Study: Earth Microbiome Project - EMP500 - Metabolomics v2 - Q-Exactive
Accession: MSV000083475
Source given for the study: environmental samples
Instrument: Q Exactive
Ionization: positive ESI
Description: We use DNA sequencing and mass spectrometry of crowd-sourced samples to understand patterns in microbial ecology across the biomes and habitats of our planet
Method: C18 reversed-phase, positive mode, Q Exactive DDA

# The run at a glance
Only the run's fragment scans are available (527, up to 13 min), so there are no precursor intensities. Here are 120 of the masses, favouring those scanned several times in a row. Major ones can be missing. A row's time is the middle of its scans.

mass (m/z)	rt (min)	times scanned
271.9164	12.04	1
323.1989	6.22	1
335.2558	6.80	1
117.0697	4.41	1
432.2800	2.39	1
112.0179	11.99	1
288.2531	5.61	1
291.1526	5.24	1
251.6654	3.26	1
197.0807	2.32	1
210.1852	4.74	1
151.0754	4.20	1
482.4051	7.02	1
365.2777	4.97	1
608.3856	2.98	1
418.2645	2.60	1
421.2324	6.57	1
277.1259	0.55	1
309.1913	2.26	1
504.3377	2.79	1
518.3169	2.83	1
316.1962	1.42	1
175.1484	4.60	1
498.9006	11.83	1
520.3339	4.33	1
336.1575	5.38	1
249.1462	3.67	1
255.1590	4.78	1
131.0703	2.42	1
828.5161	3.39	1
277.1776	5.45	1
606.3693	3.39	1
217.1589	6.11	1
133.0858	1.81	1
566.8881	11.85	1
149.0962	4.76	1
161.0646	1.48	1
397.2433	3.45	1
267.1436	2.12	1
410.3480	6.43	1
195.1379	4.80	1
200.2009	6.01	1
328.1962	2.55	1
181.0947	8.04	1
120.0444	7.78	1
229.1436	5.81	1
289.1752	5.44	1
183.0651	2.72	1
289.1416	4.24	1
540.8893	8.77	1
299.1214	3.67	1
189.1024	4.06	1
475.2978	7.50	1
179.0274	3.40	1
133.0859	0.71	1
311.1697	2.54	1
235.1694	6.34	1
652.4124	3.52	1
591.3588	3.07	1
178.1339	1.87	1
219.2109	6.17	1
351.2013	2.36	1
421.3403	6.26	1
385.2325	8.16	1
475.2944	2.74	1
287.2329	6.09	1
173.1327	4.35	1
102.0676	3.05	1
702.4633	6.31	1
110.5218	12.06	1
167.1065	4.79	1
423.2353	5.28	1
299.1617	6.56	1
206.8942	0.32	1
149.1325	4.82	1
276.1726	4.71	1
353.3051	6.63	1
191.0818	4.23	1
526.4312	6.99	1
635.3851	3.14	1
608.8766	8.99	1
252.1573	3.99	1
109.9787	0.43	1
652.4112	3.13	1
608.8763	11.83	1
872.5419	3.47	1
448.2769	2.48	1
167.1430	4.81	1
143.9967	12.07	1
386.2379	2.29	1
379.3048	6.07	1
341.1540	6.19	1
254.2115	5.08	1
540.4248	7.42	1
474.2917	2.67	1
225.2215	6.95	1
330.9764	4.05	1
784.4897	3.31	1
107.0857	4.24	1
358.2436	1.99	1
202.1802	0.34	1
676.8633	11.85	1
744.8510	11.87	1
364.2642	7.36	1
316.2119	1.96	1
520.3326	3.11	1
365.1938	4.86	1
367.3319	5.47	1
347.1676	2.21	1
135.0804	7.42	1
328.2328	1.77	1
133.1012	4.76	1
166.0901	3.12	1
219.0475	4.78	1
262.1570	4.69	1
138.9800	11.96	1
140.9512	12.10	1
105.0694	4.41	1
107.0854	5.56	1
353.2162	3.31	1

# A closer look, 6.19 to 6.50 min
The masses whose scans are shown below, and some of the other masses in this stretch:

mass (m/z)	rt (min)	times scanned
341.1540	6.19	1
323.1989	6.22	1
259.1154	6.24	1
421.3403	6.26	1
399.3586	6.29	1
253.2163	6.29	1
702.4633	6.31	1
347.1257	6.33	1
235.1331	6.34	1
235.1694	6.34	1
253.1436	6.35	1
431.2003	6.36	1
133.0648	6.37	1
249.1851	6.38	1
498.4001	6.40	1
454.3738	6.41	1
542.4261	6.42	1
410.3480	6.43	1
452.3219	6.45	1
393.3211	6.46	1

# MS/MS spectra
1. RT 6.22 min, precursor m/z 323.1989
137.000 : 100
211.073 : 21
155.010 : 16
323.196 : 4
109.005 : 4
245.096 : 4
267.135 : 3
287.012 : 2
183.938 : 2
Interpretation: Likely butyl 3-dibutoxyphosphorylpropanoate, CCCCOC(=O)CCP(=O)(OCCCC)OCCCC (C15H31O5P, [M+H]+).
Possible structures for C15H31O5P [M+H]+ (probability): butyl 3-dibutoxyphosphorylpropanoate, CCCCOC(=O)CCP(=O)(OCCCC)OCCCC 72%; other 28%
Peak formulas, by exact mass: 323.196 precursor; 211.073 C7H16O5P+; 155.010 C3H8O5P+; 137.000 C3H6O4P+

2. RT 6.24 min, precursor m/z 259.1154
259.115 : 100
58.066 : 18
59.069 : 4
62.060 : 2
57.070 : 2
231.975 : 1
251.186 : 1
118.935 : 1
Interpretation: Small ions: 62.060 C2H8NO+, 58.066 C3H8N+. No confident formula. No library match.

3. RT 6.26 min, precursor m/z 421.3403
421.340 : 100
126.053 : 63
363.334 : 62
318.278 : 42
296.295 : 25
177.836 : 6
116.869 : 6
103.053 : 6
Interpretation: Likely pendecamaine, CCCCCCCCCCCCCCCC(=O)NCCC[N+](C)(C)CC(=O)[O-] or a close isomer (C23H46N2O3, [M+Na]+).
Peak formulas, by exact mass: 421.340 precursor; 363.334 C21H44N2NaO+ loss of C2H2O2; 318.278 C19H37NNaO+; 296.295 C19H38NO+; 126.053 C4H9NNaO2+

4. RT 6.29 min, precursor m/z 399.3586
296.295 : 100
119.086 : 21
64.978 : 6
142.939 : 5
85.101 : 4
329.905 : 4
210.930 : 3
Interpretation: Appears at about the same time as scan 3, and together they fit one molecule, C23H46N2O3, as [M+Na]+ there and [M+H]+ here. Tentatively pendecamaine, CCCCCCCCCCCCCCCC(=O)NCCC[N+](C)(C)CC(=O)[O-] or a related isomer (C23H46N2O3, [M+H]+). Likely class: Carboxylic acids and derivatives.
Peak formulas, by exact mass: 296.295 C19H38NO+; 119.086 C9H11+; 85.101 C6H13+

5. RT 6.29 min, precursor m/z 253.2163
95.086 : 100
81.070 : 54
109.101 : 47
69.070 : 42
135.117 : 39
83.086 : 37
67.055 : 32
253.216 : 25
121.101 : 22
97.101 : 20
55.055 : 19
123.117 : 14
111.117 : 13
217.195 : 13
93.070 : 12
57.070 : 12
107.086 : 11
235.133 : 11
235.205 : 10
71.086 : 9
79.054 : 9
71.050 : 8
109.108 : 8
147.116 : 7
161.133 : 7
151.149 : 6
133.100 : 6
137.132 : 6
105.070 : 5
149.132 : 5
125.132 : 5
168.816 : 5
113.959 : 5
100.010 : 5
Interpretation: Ion formula C16H29O2+; adduct and structure open.
Peak formulas, by exact mass: 253.216 precursor; 235.205 C16H27O+ loss of H2O; 217.195 C16H25+ loss of 2 H2O; 151.149 C11H19+; 149.132 C11H17+; 137.132 C10H17+; 135.117 C10H15+; 133.100 C10H13+; 125.132 C9H17+; 123.117 C9H15+; 121.101 C9H13+; 111.117 C8H15+; 109.101 C8H13+; 107.086 C8H11+; 105.070 C8H9+; 97.101 C7H13+; 95.086 C7H11+; 93.070 C7H9+; 83.086 C6H11+; 81.070 C6H9+; 79.054 C6H7+; 71.086 C5H11+; 71.050 C4H7O+; 69.070 C5H9+; 67.055 C5H7+; 57.070 C4H9+; 55.055 C4H7+

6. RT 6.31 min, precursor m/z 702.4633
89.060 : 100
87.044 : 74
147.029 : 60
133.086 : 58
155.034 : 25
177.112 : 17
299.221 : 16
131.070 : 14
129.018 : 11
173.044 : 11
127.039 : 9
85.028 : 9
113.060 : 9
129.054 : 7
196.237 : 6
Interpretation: Small ions: 173.044 C7H9O5+, 155.034 C7H7O4+, 133.086 C6H13O3+, 131.070 C6H11O3+, 129.054 C6H9O3+, 127.039 C6H7O3+, 113.060 C6H9O2+, 89.060 C4H9O2+, 87.044 C4H7O2+, 85.028 C4H5O2+. Commonly read as 133.086 (polyethylene glycol unit), 89.060 (polyethylene glycol unit), though other structures fit. No confident formula. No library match.

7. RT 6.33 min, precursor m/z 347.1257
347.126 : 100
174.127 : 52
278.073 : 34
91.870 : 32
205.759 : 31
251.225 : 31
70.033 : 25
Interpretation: Ion formula probably C20H20NaO4+. This scan alone may not settle the call.

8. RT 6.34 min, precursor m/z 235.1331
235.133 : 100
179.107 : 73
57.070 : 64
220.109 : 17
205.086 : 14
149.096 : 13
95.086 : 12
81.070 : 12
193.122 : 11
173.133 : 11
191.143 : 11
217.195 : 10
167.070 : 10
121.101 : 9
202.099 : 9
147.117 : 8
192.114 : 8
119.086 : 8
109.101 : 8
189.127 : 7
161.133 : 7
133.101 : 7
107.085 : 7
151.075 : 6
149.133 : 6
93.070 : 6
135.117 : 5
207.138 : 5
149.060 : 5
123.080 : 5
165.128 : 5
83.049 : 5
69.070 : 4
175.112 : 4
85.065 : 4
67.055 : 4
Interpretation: Ion formula C14H19O3+; adduct and structure open.
Peak formulas, by exact mass: 235.133 precursor; 220.109 C13H16O3+•; 207.138 C13H19O2+ loss of CO; 205.086 C12H13O3+ loss of C2H6; 202.099 C13H14O2+•; 193.122 C12H17O2+ loss of C2H2O; 192.114 C12H16O2+•; 191.143 C13H19O+ loss of CO2; 189.127 C13H17O+ loss of CH2O2; 179.107 C11H15O2+ loss of C3H4O; 175.112 C12H15O+ loss of C2H4O2; 173.133 C13H17+ loss of CH2O3; 167.070 C9H11O3+ loss of C5H8; 165.128 C11H17O+ loss of C3H2O2; 161.133 C12H17+ loss of C2H2O3; 151.075 C9H11O2+ loss of C5H8O; 149.133 C11H17+ loss of C3H2O3; 149.096 C10H13O+ loss of C4H6O2; 149.060 C9H9O2+ loss of C5H10O; 147.117 C11H15+ loss of C3H4O3; 135.117 C10H15+; 133.101 C10H13+; 123.080 C8H11O+; 121.101 C9H13+; 119.086 C9H11+; 109.101 C8H13+; 107.085 C8H11+; 95.086 C7H11+; 93.070 C7H9+; 85.065 C5H9O+; 83.049 C5H7O+; 81.070 C6H9+; 69.070 C5H9+; 67.055 C5H7+; 57.070 C4H9+

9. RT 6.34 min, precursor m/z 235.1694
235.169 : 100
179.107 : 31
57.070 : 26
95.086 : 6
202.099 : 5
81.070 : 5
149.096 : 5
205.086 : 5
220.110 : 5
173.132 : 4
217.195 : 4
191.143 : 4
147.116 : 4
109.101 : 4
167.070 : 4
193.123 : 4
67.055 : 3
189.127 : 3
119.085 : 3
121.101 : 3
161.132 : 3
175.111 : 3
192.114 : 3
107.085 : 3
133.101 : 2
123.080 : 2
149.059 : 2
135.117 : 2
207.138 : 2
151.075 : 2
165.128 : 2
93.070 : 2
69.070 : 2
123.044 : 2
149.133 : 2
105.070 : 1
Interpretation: C15H23O2+; most likely C15H22O2 as [M+H]+. No structure assigned.
Possible structures for C15H22O2 [M+H]+ (probability): 3,5-Ditert-butyl-4-hydroxybenzaldehyde, CC(C)(C)c1cc(C=O)cc(C(C)(C)C)c1O 46%; 3,5-Di-tert-butylsalicylaldehyde, CC(C)(C)c1cc(C=O)c(O)c(C(C)(C)C)c1 12%; Petasol, C=C(C)C1CC2(C)C(=CC1=O)CCC(O)C2C 5%; other 37%
Peak formulas, by exact mass: 235.169 precursor; 207.138 C13H19O2+ loss of C2H4; 193.123 C12H17O2+ loss of C3H6; 191.143 C13H19O+ loss of C2H4O; 189.127 C13H17O+ loss of C2H6O; 179.107 C11H15O2+ loss of C4H8; 175.111 C12H15O+ loss of C3H8O; 173.132 C13H17+ loss of C2H6O2; 165.128 C11H17O+ loss of C4H6O; 161.132 C12H17+ loss of C3H6O2; 151.075 C9H11O2+ loss of C6H12; 149.133 C11H17+ loss of C4H6O2; 149.096 C10H13O+ loss of C5H10O; 149.059 C9H9O2+ loss of C6H14; 147.116 C11H15+ loss of C4H8O2; 135.117 C10H15+; 133.101 C10H13+; 123.080 C8H11O+; 123.044 C7H7O2+; 121.101 C9H13+; 119.085 C9H11+; 109.101 C8H13+; 107.085 C8H11+; 105.070 C8H9+; 95.086 C7H11+; 93.070 C7H9+; 81.070 C6H9+; 69.070 C5H9+; 67.055 C5H7+; 57.070 C4H9+

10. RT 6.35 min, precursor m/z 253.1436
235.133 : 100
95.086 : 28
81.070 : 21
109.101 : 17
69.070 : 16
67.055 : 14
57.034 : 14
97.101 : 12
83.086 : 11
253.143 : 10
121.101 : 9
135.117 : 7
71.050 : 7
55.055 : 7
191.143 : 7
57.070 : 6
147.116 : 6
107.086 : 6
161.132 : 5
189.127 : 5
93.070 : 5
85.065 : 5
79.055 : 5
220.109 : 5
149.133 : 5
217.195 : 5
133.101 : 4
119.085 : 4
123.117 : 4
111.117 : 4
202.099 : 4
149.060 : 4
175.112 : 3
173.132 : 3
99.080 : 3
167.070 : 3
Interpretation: C14H21O4+; most likely C14H20O4 as [M+H]+. No structure assigned.
Peak formulas, by exact mass: 253.143 precursor; 235.133 C14H19O3+ loss of H2O; 191.143 C13H19O+ loss of CH2O3; 189.127 C13H17O+ loss of CH2O2 + H2O; 161.132 C12H17+ loss of C2H4O4; 149.133 C11H17+; 147.116 C11H15+; 135.117 C10H15+; 133.101 C10H13+; 123.117 C9H15+; 121.101 C9H13+; 119.085 C9H11+; 109.101 C8H13+; 107.086 C8H11+; 97.101 C7H13+; 95.086 C7H11+; 93.070 C7H9+; 85.065 C5H9O+; 83.086 C6H11+; 81.070 C6H9+; 79.055 C6H7+; 71.050 C4H7O+; 69.070 C5H9+; 67.055 C5H7+; 57.070 C4H9+; 57.034 C3H5O+; 55.055 C4H7+

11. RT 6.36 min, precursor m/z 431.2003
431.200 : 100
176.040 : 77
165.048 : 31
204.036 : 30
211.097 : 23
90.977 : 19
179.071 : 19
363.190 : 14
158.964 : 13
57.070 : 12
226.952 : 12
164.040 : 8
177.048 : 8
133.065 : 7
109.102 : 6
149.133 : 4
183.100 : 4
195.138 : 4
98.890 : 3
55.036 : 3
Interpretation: Candidate ion formulas, none certain: C23H31N2O4S+, score 0.58. The first would be C23H30N2O4S as [M+H]+. Under C23H31N2O4S+: peaks explained: 211.097 C11H15O4+, 195.138 C12H19O2+, 179.071 C10H11O3+, 177.048 C9H9N2S+, 165.048 C8H9N2S+, 149.133 C11H17+, 133.065 C9H9O+, 109.102 C8H13+, 57.070 C4H9+. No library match.

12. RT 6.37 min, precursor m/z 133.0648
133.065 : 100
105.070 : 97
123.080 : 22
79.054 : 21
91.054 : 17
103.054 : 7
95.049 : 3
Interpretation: Ion formula C9H9O+; adduct and structure open. Likely class: Benzene and substituted derivatives.
Peak formulas, by exact mass: 133.065 precursor; 105.070 C8H9+ loss of CO; 103.054 C8H7+ loss of CH2O; 91.054 C7H7+ loss of C2H2O; 79.054 C6H7+ loss of C3H2O

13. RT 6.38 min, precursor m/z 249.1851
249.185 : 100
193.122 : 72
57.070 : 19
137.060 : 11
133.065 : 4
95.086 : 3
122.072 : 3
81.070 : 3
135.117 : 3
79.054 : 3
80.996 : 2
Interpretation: Ion formula C16H25O2+; adduct and structure open.
Peak formulas, by exact mass: 249.185 precursor; 193.122 C12H17O2+ loss of C4H8; 137.060 C8H9O2+; 133.065 C9H9O+; 57.070 C4H9+

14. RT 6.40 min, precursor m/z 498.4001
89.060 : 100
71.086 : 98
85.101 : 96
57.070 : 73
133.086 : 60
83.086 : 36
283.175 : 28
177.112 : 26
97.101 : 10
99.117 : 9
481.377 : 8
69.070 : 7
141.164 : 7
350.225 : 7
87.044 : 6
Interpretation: Tentatively CCCCCCCCCCCOCCOCCOCCOCCOCCOCCOCCO or a related isomer (C25H52O8, [M+NH4]+). Likely class: Organooxygen compounds.
Peak formulas, by exact mass: 283.175 C12H27O7+; 177.112 C8H17O4+; 141.164 C10H21+; 133.086 C6H13O3+; 99.117 C7H15+; 97.101 C7H13+; 89.060 C4H9O2+; 87.044 C4H7O2+; 85.101 C6H13+; 83.086 C6H11+; 71.086 C5H11+; 69.070 C5H9+; 57.070 C4H9+

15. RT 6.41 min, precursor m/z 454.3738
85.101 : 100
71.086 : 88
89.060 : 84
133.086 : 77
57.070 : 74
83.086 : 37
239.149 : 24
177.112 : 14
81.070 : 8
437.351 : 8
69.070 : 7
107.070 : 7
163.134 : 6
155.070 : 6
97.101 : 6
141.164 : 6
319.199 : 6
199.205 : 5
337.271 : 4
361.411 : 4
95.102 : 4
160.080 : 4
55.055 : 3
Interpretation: C23H52NO7+; most likely C23H48O7 as [M+NH4]+. No structure assigned. Likely class: Organooxygen compounds.
Possible structures for C23H48O7 [M+NH4]+ (probability): CCCCCCCCCCOCC(C)OCCOCCOCCOCCOCCO (in silico) 17%; other 83%
Peak formulas, by exact mass: 239.149 C10H23O6+; 199.205 C13H27O+; 177.112 C8H17O4+; 163.134 C8H19O3+; 155.070 C8H11O3+; 141.164 C10H21+; 133.086 C6H13O3+; 107.070 C4H11O3+; 97.101 C7H13+; 89.060 C4H9O2+; 85.101 C6H13+; 83.086 C6H11+; 81.070 C6H9+; 71.086 C5H11+; 69.070 C5H9+; 57.070 C4H9+

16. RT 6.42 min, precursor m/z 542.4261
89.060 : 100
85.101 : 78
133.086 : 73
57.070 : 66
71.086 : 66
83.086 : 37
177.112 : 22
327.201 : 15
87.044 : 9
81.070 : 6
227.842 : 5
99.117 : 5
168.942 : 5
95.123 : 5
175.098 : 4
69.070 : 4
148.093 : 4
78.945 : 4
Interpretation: Tentatively CCCCCCCCCCCOCCOCCOCCOCCOCCOCCOCCOCCO or a related isomer (C27H56O9, [M+NH4]+). Likely class: Organooxygen compounds.
Peak formulas, by exact mass: 327.201 C14H31O8+; 177.112 C8H17O4+; 133.086 C6H13O3+; 99.117 C7H15+; 89.060 C4H9O2+; 87.044 C4H7O2+; 85.101 C6H13+; 83.086 C6H11+; 81.070 C6H9+; 71.086 C5H11+; 69.070 C5H9+; 57.070 C4H9+

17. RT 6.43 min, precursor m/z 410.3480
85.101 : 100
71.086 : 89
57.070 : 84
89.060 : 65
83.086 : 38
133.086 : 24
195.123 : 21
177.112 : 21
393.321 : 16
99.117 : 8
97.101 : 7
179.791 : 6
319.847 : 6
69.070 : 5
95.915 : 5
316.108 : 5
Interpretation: C21H48NO6+; most likely C21H44O6 as [M+NH4]+. No structure assigned. Likely class: Organooxygen compounds.
Possible structures for C21H44O6 [M+NH4]+ (probability): CCCCCCCCCCOCC(C)OCCOCCOCCOCCO (in silico) 9%; CCCCCCCCCCOCCCOCCOCCOCCOCCO (in silico) 5%; other 86%
Peak formulas, by exact mass: 393.321 C21H45O6+ loss of NH3; 195.123 C8H19O5+; 99.117 C7H15+; 97.101 C7H13+; 85.101 C6H13+; 83.086 C6H11+; 71.086 C5H11+; 69.070 C5H9+; 57.070 C4H9+

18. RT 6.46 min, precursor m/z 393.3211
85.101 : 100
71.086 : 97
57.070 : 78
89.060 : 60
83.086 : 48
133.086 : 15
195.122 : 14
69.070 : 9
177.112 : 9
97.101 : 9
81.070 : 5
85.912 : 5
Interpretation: Elutes with scan 17, and together they fit one molecule, C21H44O6, as [M+NH4]+ there and [M+H]+ here. So this ion is probably C21H45O6+.
Peak formulas, by exact mass: 195.122 C8H19O5+; 97.101 C7H13+; 85.101 C6H13+; 83.086 C6H11+; 81.070 C6H9+; 71.086 C5H11+; 69.070 C5H9+; 57.070 C4H9+

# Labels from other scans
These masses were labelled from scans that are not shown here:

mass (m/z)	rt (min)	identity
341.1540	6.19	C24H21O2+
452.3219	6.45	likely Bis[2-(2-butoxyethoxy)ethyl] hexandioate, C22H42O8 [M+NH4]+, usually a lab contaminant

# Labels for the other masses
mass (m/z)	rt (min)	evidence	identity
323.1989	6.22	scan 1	likely butyl 3-dibutoxyphosphorylpropanoate, C15H31O5P [M+H]+, usually a lab contaminant
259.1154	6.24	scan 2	unlabelled
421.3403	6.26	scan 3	likely pendecamaine or an isomer, C23H46N2O3 [M+Na]+, usually a lab contaminant
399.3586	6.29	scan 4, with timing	probably [M+H]+ of the molecule that gives 421.3403 (likely pendecamaine or an isomer), usually a lab contaminant
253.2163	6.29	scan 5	C16H29O2+
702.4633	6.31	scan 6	unlabelled
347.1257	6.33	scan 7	tentatively C20H20NaO4+
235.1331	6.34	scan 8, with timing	probably [M+H-H2O]+ of the molecule that gives 253.1436 (C14H20O4)
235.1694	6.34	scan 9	probably C15H22O2 [M+H]+
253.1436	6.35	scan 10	probably C14H20O4 [M+H]+
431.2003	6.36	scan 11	unlabelled
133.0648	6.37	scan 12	C9H9O+
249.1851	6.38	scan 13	C16H25O2+
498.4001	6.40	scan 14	tentatively CCCCCCCCCCCOCCOCCOCCOCCOCCOCCOCCO or an isomer, C25H52O8 [M+NH4]+, usually a lab contaminant
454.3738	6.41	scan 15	probably C23H48O7 [M+NH4]+
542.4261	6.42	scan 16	tentatively CCCCCCCCCCCOCCOCCOCCOCCOCCOCCOCCOCCO or an isomer, C27H56O9 [M+NH4]+, usually a lab contaminant
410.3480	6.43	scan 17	probably C21H44O6 [M+NH4]+
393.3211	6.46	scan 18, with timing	probably [M+H]+ of the molecule that gives 410.3480 (C21H44O6)

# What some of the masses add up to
- At 6.26 min, 2 masses probably come from one molecule, likely pendecamaine or an isomer (C23H46N2O3), usually a lab contaminant: 421.3403 [M+Na]+ and 399.3586 [M+H]+.
- At 6.35 min, 2 masses probably come from one molecule, C14H20O4: 253.1436 [M+H]+ and 235.1331 [M+H-H2O]+.
- At 6.43 min, 2 masses probably come from one molecule, C21H44O6: 410.3480 [M+NH4]+ and 393.3211 [M+H]+.